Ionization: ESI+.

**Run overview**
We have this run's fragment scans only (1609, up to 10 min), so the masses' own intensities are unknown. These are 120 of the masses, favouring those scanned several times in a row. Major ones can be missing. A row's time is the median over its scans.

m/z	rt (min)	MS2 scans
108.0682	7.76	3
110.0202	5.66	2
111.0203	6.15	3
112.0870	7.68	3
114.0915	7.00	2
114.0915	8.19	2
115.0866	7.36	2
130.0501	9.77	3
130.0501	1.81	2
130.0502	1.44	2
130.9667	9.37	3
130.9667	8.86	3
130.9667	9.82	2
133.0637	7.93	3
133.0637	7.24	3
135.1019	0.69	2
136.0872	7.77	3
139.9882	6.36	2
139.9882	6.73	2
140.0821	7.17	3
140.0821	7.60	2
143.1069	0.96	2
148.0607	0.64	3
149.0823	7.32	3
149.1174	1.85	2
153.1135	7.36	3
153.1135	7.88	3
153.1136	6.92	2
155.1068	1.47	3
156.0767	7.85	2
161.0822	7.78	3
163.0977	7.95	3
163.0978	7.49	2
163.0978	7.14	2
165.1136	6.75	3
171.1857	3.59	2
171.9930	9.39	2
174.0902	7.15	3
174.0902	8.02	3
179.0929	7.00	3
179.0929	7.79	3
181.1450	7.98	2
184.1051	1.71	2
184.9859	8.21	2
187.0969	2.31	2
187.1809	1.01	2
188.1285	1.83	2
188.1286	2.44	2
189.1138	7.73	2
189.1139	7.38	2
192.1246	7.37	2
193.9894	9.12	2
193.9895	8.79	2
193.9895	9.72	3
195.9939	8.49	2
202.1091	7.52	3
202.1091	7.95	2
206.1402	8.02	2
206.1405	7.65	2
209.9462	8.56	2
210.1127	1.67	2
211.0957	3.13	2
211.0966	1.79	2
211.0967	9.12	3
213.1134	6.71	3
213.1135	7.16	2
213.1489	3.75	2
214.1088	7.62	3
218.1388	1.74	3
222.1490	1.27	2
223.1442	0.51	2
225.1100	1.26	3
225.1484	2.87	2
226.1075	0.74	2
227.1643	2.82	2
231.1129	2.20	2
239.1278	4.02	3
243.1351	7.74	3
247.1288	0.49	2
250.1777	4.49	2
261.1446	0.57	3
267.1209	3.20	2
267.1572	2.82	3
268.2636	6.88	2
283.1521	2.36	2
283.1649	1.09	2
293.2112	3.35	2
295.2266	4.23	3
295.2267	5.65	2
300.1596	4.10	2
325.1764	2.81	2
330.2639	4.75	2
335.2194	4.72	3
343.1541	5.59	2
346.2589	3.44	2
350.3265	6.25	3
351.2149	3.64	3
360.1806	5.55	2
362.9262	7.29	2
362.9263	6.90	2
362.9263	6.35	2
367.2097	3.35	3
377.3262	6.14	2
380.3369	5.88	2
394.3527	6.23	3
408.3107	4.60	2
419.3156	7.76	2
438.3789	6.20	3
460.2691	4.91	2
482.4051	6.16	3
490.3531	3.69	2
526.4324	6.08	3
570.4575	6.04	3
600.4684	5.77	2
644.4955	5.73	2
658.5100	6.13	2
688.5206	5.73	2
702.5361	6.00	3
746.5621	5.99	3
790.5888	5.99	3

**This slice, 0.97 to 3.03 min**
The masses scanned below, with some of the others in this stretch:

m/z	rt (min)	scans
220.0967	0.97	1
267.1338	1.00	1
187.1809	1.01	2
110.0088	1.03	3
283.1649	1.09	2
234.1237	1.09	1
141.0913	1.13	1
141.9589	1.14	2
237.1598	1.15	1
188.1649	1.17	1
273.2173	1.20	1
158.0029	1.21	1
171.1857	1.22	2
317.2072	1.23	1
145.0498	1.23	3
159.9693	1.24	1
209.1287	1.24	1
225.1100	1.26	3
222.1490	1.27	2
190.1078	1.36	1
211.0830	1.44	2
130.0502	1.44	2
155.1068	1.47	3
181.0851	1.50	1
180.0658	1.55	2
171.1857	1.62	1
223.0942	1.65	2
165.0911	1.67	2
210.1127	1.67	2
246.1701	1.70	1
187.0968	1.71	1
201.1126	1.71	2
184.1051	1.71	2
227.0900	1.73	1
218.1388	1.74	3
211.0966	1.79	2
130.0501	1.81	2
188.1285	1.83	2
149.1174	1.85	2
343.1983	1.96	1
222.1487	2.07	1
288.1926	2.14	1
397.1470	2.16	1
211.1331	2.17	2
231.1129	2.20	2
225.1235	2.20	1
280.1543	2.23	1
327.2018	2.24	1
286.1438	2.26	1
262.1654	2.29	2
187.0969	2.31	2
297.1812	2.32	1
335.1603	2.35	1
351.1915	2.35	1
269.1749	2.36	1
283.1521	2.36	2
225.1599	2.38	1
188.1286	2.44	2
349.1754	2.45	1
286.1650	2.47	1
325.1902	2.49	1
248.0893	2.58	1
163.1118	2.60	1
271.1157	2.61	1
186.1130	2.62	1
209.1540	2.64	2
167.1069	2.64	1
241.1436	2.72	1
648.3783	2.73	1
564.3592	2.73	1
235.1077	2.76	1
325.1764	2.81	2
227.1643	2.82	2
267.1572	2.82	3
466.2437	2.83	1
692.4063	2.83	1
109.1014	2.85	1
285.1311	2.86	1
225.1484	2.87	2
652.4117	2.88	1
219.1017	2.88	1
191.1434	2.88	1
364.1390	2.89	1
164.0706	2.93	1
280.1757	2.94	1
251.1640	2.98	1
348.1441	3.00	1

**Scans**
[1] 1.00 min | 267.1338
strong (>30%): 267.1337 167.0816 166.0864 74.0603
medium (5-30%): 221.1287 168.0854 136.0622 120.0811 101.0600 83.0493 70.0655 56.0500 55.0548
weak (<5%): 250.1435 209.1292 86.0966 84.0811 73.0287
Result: [M+H]+ of C13H18N2O4; a weak lead is H-Thr-Phe-OH, CC(O)C(N)C(=O)NC(Cc1ccccc1)C(=O)O or something close to it.
Annotated peaks: m/z 267.1337 C13H19N2O4+ (precursor) | m/z 221.1287 C12H17N2O2+ | m/z 209.1292 C11H17N2O2+ | m/z 167.0816 C8H11N2O2+ | m/z 166.0864 C9H12NO2+ | m/z 120.0811 C8H10N+ | m/z 101.0600 C5H9O2+ | m/z 86.0966 C5H12N+ | m/z 84.0811 C5H10N+ | m/z 83.0493 C5H7O+ | m/z 74.0603 C3H8NO+ | m/z 73.0287 C3H5O2+ | m/z 70.0655 C4H8N+ | m/z 56.0500 C3H6N+ | m/z 55.0548 C4H7+

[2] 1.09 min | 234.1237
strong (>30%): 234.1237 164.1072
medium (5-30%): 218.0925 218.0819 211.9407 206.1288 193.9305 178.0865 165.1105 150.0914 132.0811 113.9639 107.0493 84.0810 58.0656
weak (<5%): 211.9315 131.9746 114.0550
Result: Tentative composition C12H16N3O2+. The call may need more than this one scan.
Annotated peaks: m/z 234.1237 C12H16N3O2+ (precursor) | m/z 218.0925 C11H12N3O2+ | m/z 206.1288 C11H16N3O+ | m/z 178.0865 C10H12NO2+ | m/z 164.1072 C10H14NO+ | m/z 150.0914 C9H12NO+ | m/z 132.0811 C9H10N+ | m/z 114.0550 C5H8NO2+ | m/z 107.0493 C7H7O+ | m/z 84.0810 C5H10N+ | m/z 58.0656 C3H8N+

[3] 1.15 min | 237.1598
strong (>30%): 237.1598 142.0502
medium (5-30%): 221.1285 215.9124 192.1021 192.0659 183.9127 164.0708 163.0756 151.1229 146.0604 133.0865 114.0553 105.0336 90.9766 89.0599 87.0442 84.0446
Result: Tentative composition C13H21N2O2+. A better scan would help confirm this.
Annotated peaks: m/z 237.1598 C13H21N2O2+ (precursor) | m/z 221.1285 C12H17N2O2+ | m/z 192.1021 C11H14NO2+ | m/z 164.0708 C9H10NO2+ | m/z 163.0756 C10H11O2+ | m/z 151.1229 C9H15N2+ | m/z 114.0553 C5H8NO2+ | m/z 105.0336 C7H5O+ | m/z 87.0442 C4H7O2+ | m/z 84.0446 C4H6NO+

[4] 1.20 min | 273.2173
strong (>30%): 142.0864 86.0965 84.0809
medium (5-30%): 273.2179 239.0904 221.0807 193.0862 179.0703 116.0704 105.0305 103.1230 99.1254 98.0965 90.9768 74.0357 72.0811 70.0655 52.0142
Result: Likely formula C14H28N2O3 ([M+H]+, ion C14H29N2O3+).
Annotated peaks: m/z 273.2179 C14H29N2O3+ (precursor) | m/z 142.0864 C7H12NO2+ | m/z 116.0704 C5H10NO2+ | m/z 105.0305 C2H5N2O3+ | m/z 103.1230 C5H15N2+ | m/z 98.0965 C6H12N+ | m/z 86.0965 C5H12N+ | m/z 84.0809 C5H10N+ | m/z 72.0811 C4H10N+ | m/z 70.0655 C4H8N+

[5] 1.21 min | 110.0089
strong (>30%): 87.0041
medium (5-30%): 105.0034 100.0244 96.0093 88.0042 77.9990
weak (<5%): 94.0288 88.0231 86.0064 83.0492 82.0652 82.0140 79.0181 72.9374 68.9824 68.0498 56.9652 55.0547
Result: Probably not a sample metabolite as such: magnesium adduct ion, MgC3H4NO2+.

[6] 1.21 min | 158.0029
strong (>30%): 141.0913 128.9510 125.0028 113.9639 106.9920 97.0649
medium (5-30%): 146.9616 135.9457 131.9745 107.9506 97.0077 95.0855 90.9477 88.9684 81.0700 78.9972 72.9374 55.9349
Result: Probably not a sample metabolite as such: iron adduct ion, FeC5H10O2+.

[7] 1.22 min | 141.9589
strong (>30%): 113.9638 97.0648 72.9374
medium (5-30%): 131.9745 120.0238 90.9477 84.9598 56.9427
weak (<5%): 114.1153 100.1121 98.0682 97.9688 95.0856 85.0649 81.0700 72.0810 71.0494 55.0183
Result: Probably not a sample metabolite as such: iron adduct ion, FeC3H4NO2+.

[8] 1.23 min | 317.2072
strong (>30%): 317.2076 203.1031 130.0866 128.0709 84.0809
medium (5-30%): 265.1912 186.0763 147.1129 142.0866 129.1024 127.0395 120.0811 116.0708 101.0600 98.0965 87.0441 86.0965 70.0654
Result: Likely formula C15H28N2O5 ([M+H]+, ion C15H29N2O5+).
Annotated peaks: m/z 317.2076 C15H29N2O5+ (precursor) | m/z 203.1031 C8H15N2O4+ | m/z 186.0763 C8H12NO4+ | m/z 147.1129 C6H15N2O2+ | m/z 142.0866 C7H12NO2+ | m/z 130.0866 C6H12NO2+ | m/z 129.1024 C6H13N2O+ | m/z 128.0709 C6H10NO2+ | m/z 127.0395 C6H7O3+ | m/z 120.0811 C8H10N+ | m/z 116.0708 C5H10NO2+ | m/z 101.0600 C5H9O2+ | m/z 98.0965 C6H12N+ | m/z 87.0441 C4H7O2+ | m/z 86.0965 C5H12N+ | m/z 84.0809 C5H10N+ | m/z 70.0654 C4H8N+

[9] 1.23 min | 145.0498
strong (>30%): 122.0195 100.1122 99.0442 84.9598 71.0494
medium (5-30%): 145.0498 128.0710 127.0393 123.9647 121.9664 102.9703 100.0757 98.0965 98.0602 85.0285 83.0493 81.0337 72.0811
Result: Ion formula C6H9O4+; adduct and structure open. Much of the strong signal is not assigned to this ion.

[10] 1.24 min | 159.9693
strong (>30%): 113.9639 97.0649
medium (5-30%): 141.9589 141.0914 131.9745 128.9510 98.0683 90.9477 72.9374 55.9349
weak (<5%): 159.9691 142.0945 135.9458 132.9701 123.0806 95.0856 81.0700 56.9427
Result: Likely inorganic or metal-containing ion.

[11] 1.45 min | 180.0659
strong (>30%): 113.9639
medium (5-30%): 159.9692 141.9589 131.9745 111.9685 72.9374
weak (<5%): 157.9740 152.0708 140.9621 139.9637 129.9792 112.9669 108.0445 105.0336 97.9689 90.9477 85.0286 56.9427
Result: Likely inorganic or metal-containing ion.

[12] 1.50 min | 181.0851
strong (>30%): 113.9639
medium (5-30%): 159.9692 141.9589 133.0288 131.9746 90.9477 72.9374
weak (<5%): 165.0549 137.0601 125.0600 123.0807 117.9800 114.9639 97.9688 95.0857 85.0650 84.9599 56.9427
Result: Likely inorganic or metal-containing ion.

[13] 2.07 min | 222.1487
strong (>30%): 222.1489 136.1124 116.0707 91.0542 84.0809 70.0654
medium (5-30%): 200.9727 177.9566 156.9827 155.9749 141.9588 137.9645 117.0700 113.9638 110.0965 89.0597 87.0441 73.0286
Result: Tentative composition C13H20NO2+.
Annotated peaks: m/z 222.1489 C13H20NO2+ (precursor) | m/z 136.1124 C9H14N+ | m/z 117.0700 C9H9+ | m/z 116.0707 C5H10NO2+ | m/z 110.0965 C7H12N+ | m/z 91.0542 C7H7+ | m/z 87.0441 C4H7O2+ | m/z 84.0809 C5H10N+ | m/z 73.0286 C3H5O2+ | m/z 70.0654 C4H8N+

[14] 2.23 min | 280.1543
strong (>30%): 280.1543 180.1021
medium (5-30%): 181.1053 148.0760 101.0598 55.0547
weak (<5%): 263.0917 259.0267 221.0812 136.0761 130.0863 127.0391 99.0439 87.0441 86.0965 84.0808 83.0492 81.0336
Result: Tentative composition C15H22NO4+.
Annotated peaks: m/z 280.1543 C15H22NO4+ (precursor) | m/z 221.0812 C12H13O4+ | m/z 180.1021 C10H14NO2+ | m/z 148.0760 C9H10NO+ | m/z 136.0761 C8H10NO+ | m/z 101.0598 C5H9O2+ | m/z 86.0965 C5H12N+ | m/z 84.0808 C5H10N+ | m/z 83.0492 C5H7O+ | m/z 55.0547 C4H7+

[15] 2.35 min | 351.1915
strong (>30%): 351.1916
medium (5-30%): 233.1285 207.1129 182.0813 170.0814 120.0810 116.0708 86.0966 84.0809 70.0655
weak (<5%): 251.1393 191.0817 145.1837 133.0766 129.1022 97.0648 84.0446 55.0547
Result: Likely formula C18H26N2O5 ([M+H]+, ion C18H27N2O5+).
Annotated peaks: m/z 351.1916 C18H27N2O5+ (precursor) | m/z 251.1393 C13H19N2O3+ | m/z 233.1285 C13H17N2O2+ | m/z 207.1129 C11H15N2O2+ | m/z 191.0817 C10H11N2O2+ | m/z 182.0813 C9H12NO3+ | m/z 170.0814 C8H12NO3+ | m/z 133.0766 C8H9N2+ | m/z 129.1022 C6H13N2O+ | m/z 120.0810 C8H10N+ | m/z 116.0708 C5H10NO2+ | m/z 97.0648 C6H9O+ | m/z 86.0966 C5H12N+ | m/z 84.0809 C5H10N+ | m/z 84.0446 C4H6NO+ | m/z 70.0655 C4H8N+ | m/z 55.0547 C4H7+

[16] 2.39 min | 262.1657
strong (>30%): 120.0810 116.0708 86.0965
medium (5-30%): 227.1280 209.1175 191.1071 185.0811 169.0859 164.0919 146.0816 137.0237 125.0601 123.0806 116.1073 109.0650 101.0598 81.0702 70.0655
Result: Tentative composition C12H24NO5+.
Annotated peaks: m/z 227.1280 C12H19O4+ | m/z 209.1175 C12H17O3+ | m/z 191.1071 C12H15O2+ | m/z 185.0811 C9H13O4+ | m/z 169.0859 C9H13O3+ | m/z 164.0919 C6H14NO4+ | m/z 146.0816 C6H12NO3+ | m/z 137.0237 C7H5O3+ | m/z 125.0601 C7H9O2+ | m/z 123.0806 C8H11O+ | m/z 120.0810 C8H10N+ | m/z 116.1073 C6H14NO+ | m/z 116.0708 C5H10NO2+ | m/z 109.0650 C7H9O+ | m/z 101.0598 C5H9O2+ | m/z 86.0965 C5H12N+ | m/z 81.0702 C6H9+ | m/z 70.0655 C4H8N+

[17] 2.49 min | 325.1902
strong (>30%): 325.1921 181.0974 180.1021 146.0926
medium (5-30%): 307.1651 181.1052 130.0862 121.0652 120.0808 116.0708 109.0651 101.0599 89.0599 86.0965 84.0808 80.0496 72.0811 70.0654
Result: Tentative composition C20H25N2O2+. A better scan would help confirm this.
Annotated peaks: m/z 325.1921 C20H25N2O2+ (precursor) | m/z 181.0974 C9H13N2O2+ | m/z 180.1021 C10H14NO2+ | m/z 130.0862 C6H12NO2+ | m/z 121.0652 C8H9O+ | m/z 120.0808 C8H10N+ | m/z 116.0708 C5H10NO2+ | m/z 109.0651 C7H9O+ | m/z 101.0599 C5H9O2+ | m/z 86.0965 C5H12N+ | m/z 84.0808 C5H10N+ | m/z 80.0496 C5H6N+ | m/z 72.0811 C4H10N+ | m/z 70.0654 C4H8N+

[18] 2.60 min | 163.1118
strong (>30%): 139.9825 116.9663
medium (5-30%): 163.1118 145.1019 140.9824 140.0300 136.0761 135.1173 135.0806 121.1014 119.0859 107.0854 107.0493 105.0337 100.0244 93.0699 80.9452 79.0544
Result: Tentative composition C11H15O+. Much of the strong signal is not assigned to this ion.

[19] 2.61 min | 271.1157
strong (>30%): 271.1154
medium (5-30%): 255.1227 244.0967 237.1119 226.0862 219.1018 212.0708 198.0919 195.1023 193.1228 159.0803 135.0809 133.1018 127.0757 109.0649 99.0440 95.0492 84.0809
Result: Low-mass fragments fit 159.0803 C11H11O+, 135.0809 C9H11O+, 133.1018 C10H13+, 127.0757 C7H11O2+, 109.0649 C7H9O+, 99.0440 C5H7O2+, 95.0492 C6H7O+, 84.0809 C5H10N+. Possible markers: 84.0809 (lysine or pipecolate immonium).

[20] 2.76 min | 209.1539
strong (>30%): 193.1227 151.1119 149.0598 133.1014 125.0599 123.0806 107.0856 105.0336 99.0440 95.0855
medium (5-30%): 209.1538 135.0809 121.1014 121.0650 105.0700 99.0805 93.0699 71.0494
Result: Likely formula C13H20O2 ([M+H]+, ion C13H21O2+).
Annotated peaks: m/z 209.1538 C13H21O2+ (precursor) | m/z 193.1227 C12H17O2+ | m/z 151.1119 C10H15O+ | m/z 135.0809 C9H11O+ | m/z 133.1014 C10H13+ | m/z 125.0599 C7H9O2+ | m/z 123.0806 C8H11O+ | m/z 121.1014 C9H13+ | m/z 121.0650 C8H9O+ | m/z 107.0856 C8H11+ | m/z 105.0700 C8H9+ | m/z 105.0336 C7H5O+ | m/z 99.0805 C6H11O+ | m/z 99.0440 C5H7O2+ | m/z 95.0855 C7H11+ | m/z 93.0699 C7H9+ | m/z 71.0494 C4H7O+
Candidates for C13H20O2 [M+H]+, with the chance of each: hydroxy-beta-ionone, CC(=O)C=CC1=C(C)CC(O)CC1(C)C: 5% | CC(=O)C=CC12OC1(C)CCCC2(C)C: 5% | other: 90%

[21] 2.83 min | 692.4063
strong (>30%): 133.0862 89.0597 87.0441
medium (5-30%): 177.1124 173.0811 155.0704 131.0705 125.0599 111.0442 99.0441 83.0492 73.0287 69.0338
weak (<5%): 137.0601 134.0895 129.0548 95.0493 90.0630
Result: Likely formula C30H58O16 ([M+NH4]+, ion C30H62NO16+).
Annotated peaks: m/z 177.1124 C8H17O4+ | m/z 173.0811 C8H13O4+ | m/z 155.0704 C8H11O3+ | m/z 133.0862 C6H13O3+ | m/z 131.0705 C6H11O3+ | m/z 125.0599 C7H9O2+ | m/z 111.0442 C6H7O2+ | m/z 99.0441 C5H7O2+ | m/z 89.0597 C4H9O2+ | m/z 87.0441 C4H7O2+ | m/z 83.0492 C5H7O+ | m/z 73.0287 C3H5O2+ | m/z 69.0338 C4H5O+

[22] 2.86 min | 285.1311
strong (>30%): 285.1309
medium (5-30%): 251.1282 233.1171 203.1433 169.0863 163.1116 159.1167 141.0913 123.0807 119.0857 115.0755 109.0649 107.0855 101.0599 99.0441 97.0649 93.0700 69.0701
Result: Likely formula C12H22O6 ([M+Na]+, ion C12H22NaO6+). This ion alone may not settle the call.
Annotated peaks: m/z 285.1309 C12H22NaO6+ (precursor) | m/z 169.0863 C9H13O3+ | m/z 163.1116 C11H15O+ | m/z 141.0913 C8H13O2+ | m/z 123.0807 C8H11O+ | m/z 119.0857 C9H11+ | m/z 115.0755 C6H11O2+ | m/z 109.0649 C7H9O+ | m/z 107.0855 C8H11+ | m/z 101.0599 C5H9O2+ | m/z 99.0441 C5H7O2+ | m/z 97.0649 C6H9O+ | m/z 93.0700 C7H9+ | m/z 69.0701 C5H9+

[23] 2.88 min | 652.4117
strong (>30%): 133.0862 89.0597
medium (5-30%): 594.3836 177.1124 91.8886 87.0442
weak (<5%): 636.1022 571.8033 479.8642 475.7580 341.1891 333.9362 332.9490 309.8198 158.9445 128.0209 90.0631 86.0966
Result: Ion formula C28H62NO15+; adduct and structure open. This ion alone may not settle the call.
Annotated peaks: m/z 177.1124 C8H17O4+ | m/z 133.0862 C6H13O3+ | m/z 89.0597 C4H9O2+ | m/z 87.0442 C4H7O2+

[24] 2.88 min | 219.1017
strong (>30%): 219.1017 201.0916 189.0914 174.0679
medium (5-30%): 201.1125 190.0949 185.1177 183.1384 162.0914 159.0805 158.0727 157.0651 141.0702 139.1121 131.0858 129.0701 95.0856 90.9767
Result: Ion formula C13H15O3+; adduct and structure open.
Annotated peaks: m/z 219.1017 C13H15O3+ (precursor) | m/z 201.0916 C13H13O2+ | m/z 189.0914 C12H13O2+ | m/z 174.0679 C11H10O2+• | m/z 159.0805 C11H11O+ | m/z 158.0727 C11H10O+• | m/z 157.0651 C11H9O+ | m/z 141.0702 C11H9+ | m/z 131.0858 C10H11+ | m/z 129.0701 C10H9+ | m/z 95.0856 C7H11+

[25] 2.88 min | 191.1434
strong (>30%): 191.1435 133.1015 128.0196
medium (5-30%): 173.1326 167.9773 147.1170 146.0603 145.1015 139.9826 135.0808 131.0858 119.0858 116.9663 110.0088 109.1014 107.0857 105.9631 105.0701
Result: Ion formula C13H19O+; adduct and structure open.
Annotated peaks: m/z 191.1435 C13H19O+ (precursor) | m/z 173.1326 C13H17+ | m/z 147.1170 C11H15+ | m/z 145.1015 C11H13+ | m/z 135.0808 C9H11O+ | m/z 133.1015 C10H13+ | m/z 131.0858 C10H11+ | m/z 119.0858 C9H11+ | m/z 109.1014 C8H13+ | m/z 107.0857 C8H11+ | m/z 105.0701 C8H9+

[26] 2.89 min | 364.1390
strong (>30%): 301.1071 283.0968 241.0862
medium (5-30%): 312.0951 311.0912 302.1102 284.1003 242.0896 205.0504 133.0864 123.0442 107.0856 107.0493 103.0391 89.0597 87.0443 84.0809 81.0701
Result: Likely formula C18H18O7 ([M+NH4]+, ion C18H22NO7+).
Annotated peaks: m/z 311.0912 C18H15O5+ | m/z 301.1071 C17H17O5+ | m/z 283.0968 C17H15O4+ | m/z 241.0862 C15H13O3+ | m/z 205.0504 C11H9O4+ | m/z 133.0864 C6H13O3+ | m/z 123.0442 C7H7O2+ | m/z 107.0856 C8H11+ | m/z 107.0493 C7H7O+ | m/z 103.0391 C4H7O3+ | m/z 89.0597 C4H9O2+ | m/z 87.0443 C4H7O2+ | m/z 81.0701 C6H9+

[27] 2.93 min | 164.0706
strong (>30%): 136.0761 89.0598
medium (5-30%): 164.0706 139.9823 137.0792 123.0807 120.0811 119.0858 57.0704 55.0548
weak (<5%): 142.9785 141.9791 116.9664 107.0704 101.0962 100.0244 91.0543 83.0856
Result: Ion formula C9H10NO2+; adduct and structure open.
Annotated peaks: m/z 164.0706 C9H10NO2+ (precursor) | m/z 136.0761 C8H10NO+ | m/z 120.0811 C8H10N+ | m/z 55.0548 C4H7+
Candidates for C9H11NO3 [M+H-H2O]+, with the chance of each: Tyrosine, NC(Cc1ccc(O)cc1)C(=O)O: 15% | other: 85%

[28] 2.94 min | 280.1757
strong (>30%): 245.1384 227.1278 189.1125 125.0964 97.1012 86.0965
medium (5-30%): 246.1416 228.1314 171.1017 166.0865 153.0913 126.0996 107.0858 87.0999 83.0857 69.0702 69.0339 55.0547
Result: Elutes with scan 22, and the two masses fit one molecule, C12H22O6, as [M+Na]+ there and [M+NH4]+ here. That would make the ion C12H26NO6+.
Annotated peaks: m/z 245.1384 C12H21O5+ | m/z 227.1278 C12H19O4+ | m/z 189.1125 C9H17O4+ | m/z 171.1017 C9H15O3+ | m/z 166.0865 C9H12NO2+ | m/z 153.0913 C9H13O2+ | m/z 125.0964 C8H13O+ | m/z 107.0858 C8H11+ | m/z 97.1012 C7H13+ | m/z 83.0857 C6H11+ | m/z 69.0702 C5H9+ | m/z 69.0339 C4H5O+ | m/z 55.0547 C4H7+

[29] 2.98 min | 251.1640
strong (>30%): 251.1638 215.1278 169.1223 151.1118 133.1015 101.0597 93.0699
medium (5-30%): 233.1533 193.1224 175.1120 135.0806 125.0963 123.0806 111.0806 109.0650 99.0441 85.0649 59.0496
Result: Ion formula C15H23O3+; adduct and structure open.
Annotated peaks: m/z 251.1638 C15H23O3+ (precursor) | m/z 233.1533 C15H21O2+ | m/z 193.1224 C12H17O2+ | m/z 175.1120 C12H15O+ | m/z 169.1223 C10H17O2+ | m/z 151.1118 C10H15O+ | m/z 135.0806 C9H11O+ | m/z 133.1015 C10H13+ | m/z 125.0963 C8H13O+ | m/z 123.0806 C8H11O+ | m/z 111.0806 C7H11O+ | m/z 109.0650 C7H9O+ | m/z 101.0597 C5H9O2+ | m/z 99.0441 C5H7O2+ | m/z 93.0699 C7H9+ | m/z 85.0649 C5H9O+ | m/z 59.0496 C3H7O+

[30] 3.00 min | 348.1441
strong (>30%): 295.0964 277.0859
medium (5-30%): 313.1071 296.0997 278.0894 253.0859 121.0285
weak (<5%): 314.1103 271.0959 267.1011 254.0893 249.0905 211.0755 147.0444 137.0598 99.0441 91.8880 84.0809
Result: Likely formula C18H18O6 ([M+NH4]+, ion C18H22NO6+).
Annotated peaks: m/z 313.1071 C18H17O5+ | m/z 295.0964 C18H15O4+ | m/z 277.0859 C18H13O3+ | m/z 253.0859 C16H13O3+ | m/z 121.0285 C7H5O2+
Candidates for C18H18O6 [M+NH4]+, with the chance of each: O=C(O)CCc1ccc(Oc2cc(CCC(=O)O)ccc2O)cc1: 9% | O=C(O)CCc1ccc(O)c(-c2cc(CCC(=O)O)ccc2O)c1: 8% | O=C(O)CC(c1cccc(O)c1)C(CC(=O)O)c1cccc(O)c1 (in silico): 3% | other: 80%

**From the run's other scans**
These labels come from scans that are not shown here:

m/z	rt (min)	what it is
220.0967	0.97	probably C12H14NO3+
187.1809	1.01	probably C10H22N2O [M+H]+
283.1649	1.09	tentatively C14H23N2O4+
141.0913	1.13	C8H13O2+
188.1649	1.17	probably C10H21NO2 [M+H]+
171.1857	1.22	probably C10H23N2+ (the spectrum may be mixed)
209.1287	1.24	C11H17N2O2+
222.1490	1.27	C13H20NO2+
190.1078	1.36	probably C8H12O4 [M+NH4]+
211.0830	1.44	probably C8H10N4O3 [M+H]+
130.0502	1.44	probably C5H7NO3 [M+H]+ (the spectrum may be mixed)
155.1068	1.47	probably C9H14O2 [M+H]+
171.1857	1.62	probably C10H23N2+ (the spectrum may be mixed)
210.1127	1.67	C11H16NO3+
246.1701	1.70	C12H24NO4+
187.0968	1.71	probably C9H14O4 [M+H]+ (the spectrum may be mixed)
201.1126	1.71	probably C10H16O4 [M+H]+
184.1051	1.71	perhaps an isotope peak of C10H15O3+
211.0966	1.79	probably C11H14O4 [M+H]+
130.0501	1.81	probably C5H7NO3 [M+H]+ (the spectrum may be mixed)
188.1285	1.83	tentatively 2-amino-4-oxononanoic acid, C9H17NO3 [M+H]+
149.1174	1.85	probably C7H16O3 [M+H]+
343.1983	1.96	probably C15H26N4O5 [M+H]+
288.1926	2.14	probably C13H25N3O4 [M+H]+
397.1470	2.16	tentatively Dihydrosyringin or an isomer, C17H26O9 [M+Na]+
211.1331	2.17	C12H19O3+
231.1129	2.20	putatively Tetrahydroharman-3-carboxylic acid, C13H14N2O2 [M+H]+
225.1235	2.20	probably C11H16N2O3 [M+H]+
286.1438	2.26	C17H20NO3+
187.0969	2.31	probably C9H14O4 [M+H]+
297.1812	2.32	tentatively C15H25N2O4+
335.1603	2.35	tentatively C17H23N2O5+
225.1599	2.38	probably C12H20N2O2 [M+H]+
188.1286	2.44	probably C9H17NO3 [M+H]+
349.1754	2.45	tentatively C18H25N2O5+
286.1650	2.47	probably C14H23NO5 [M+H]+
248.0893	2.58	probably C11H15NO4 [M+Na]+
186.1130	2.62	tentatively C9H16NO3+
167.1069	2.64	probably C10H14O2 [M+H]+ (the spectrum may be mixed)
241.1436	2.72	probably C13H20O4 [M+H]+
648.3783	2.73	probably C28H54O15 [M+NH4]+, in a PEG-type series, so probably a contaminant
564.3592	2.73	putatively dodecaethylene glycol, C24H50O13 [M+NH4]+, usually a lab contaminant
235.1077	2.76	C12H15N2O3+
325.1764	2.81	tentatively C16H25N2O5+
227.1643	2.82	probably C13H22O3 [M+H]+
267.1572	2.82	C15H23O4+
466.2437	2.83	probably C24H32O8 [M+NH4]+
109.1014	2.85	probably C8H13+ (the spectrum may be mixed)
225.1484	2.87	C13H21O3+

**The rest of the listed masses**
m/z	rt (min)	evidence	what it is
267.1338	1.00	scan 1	tentatively H-Thr-Phe-OH or an isomer, C13H18N2O4 [M+H]+
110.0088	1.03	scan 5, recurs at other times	probably a magnesium adduct ion (perhaps background, or a peak's tail)
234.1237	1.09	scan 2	tentatively C12H16N3O2+
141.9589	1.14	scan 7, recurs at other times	probably an iron adduct ion (perhaps background, or a peak's tail)
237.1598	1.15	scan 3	tentatively C13H21N2O2+
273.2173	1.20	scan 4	probably C14H28N2O3 [M+H]+
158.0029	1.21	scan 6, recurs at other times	probably an iron adduct ion (perhaps background, or a peak's tail)
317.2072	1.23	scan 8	probably C15H28N2O5 [M+H]+
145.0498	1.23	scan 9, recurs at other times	probably C6H9O4+ (the spectrum may be mixed) (perhaps background, or a peak's tail)
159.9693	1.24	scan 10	probably an inorganic or metal-containing ion
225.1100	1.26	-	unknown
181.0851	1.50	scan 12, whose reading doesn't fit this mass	unknown
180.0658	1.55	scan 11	probably an inorganic or metal-containing ion
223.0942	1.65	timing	probably [M+Na]+ of the molecule that gives 201.1126 (C10H16O4)
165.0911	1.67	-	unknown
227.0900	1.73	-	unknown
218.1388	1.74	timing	probably [M+NH4]+ of the molecule that gives 201.1126 (C10H16O4)
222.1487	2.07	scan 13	tentatively C13H20NO2+
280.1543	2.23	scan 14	tentatively C15H22NO4+
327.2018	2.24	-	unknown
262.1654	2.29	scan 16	tentatively C12H24NO5+
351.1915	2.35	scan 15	probably C18H26N2O5 [M+H]+
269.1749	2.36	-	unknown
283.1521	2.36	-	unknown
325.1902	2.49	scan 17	tentatively C20H25N2O2+
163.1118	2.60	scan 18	tentatively C11H15O+ (the spectrum may be mixed)
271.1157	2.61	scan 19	unknown
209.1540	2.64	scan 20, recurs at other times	probably C13H20O2 [M+H]+ (perhaps background, or a peak's tail)
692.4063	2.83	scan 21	probably C30H58O16 [M+NH4]+, in a PEG-type series, so probably a contaminant
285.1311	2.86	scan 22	probably C12H22O6 [M+Na]+
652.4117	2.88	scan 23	probably C28H62NO15+
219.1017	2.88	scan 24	C13H15O3+
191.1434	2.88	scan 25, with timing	probably [M+H-2H2O]+ of the molecule that gives 227.1643 (C13H22O3)
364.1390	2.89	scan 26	probably C18H18O7 [M+NH4]+
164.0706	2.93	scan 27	C9H10NO2+
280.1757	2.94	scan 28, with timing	probably [M+NH4]+ of the molecule that gives 285.1311 (C12H22O6)
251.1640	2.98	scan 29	C15H23O3+
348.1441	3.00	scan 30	probably C18H18O6 [M+NH4]+

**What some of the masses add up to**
- At 1.71 min, 3 masses probably come from one molecule, C10H16O4: 201.1126 [M+H]+, 223.0942 [M+Na]+ and 218.1388 [M+NH4]+.
- At 2.82 min, 2 masses probably come from one molecule, C13H22O3: 227.1643 [M+H]+ and 191.1434 [M+H-2H2O]+.
- At 2.86 min, 2 masses probably come from one molecule, C12H22O6: 285.1311 [M+Na]+ and 280.1757 [M+NH4]+.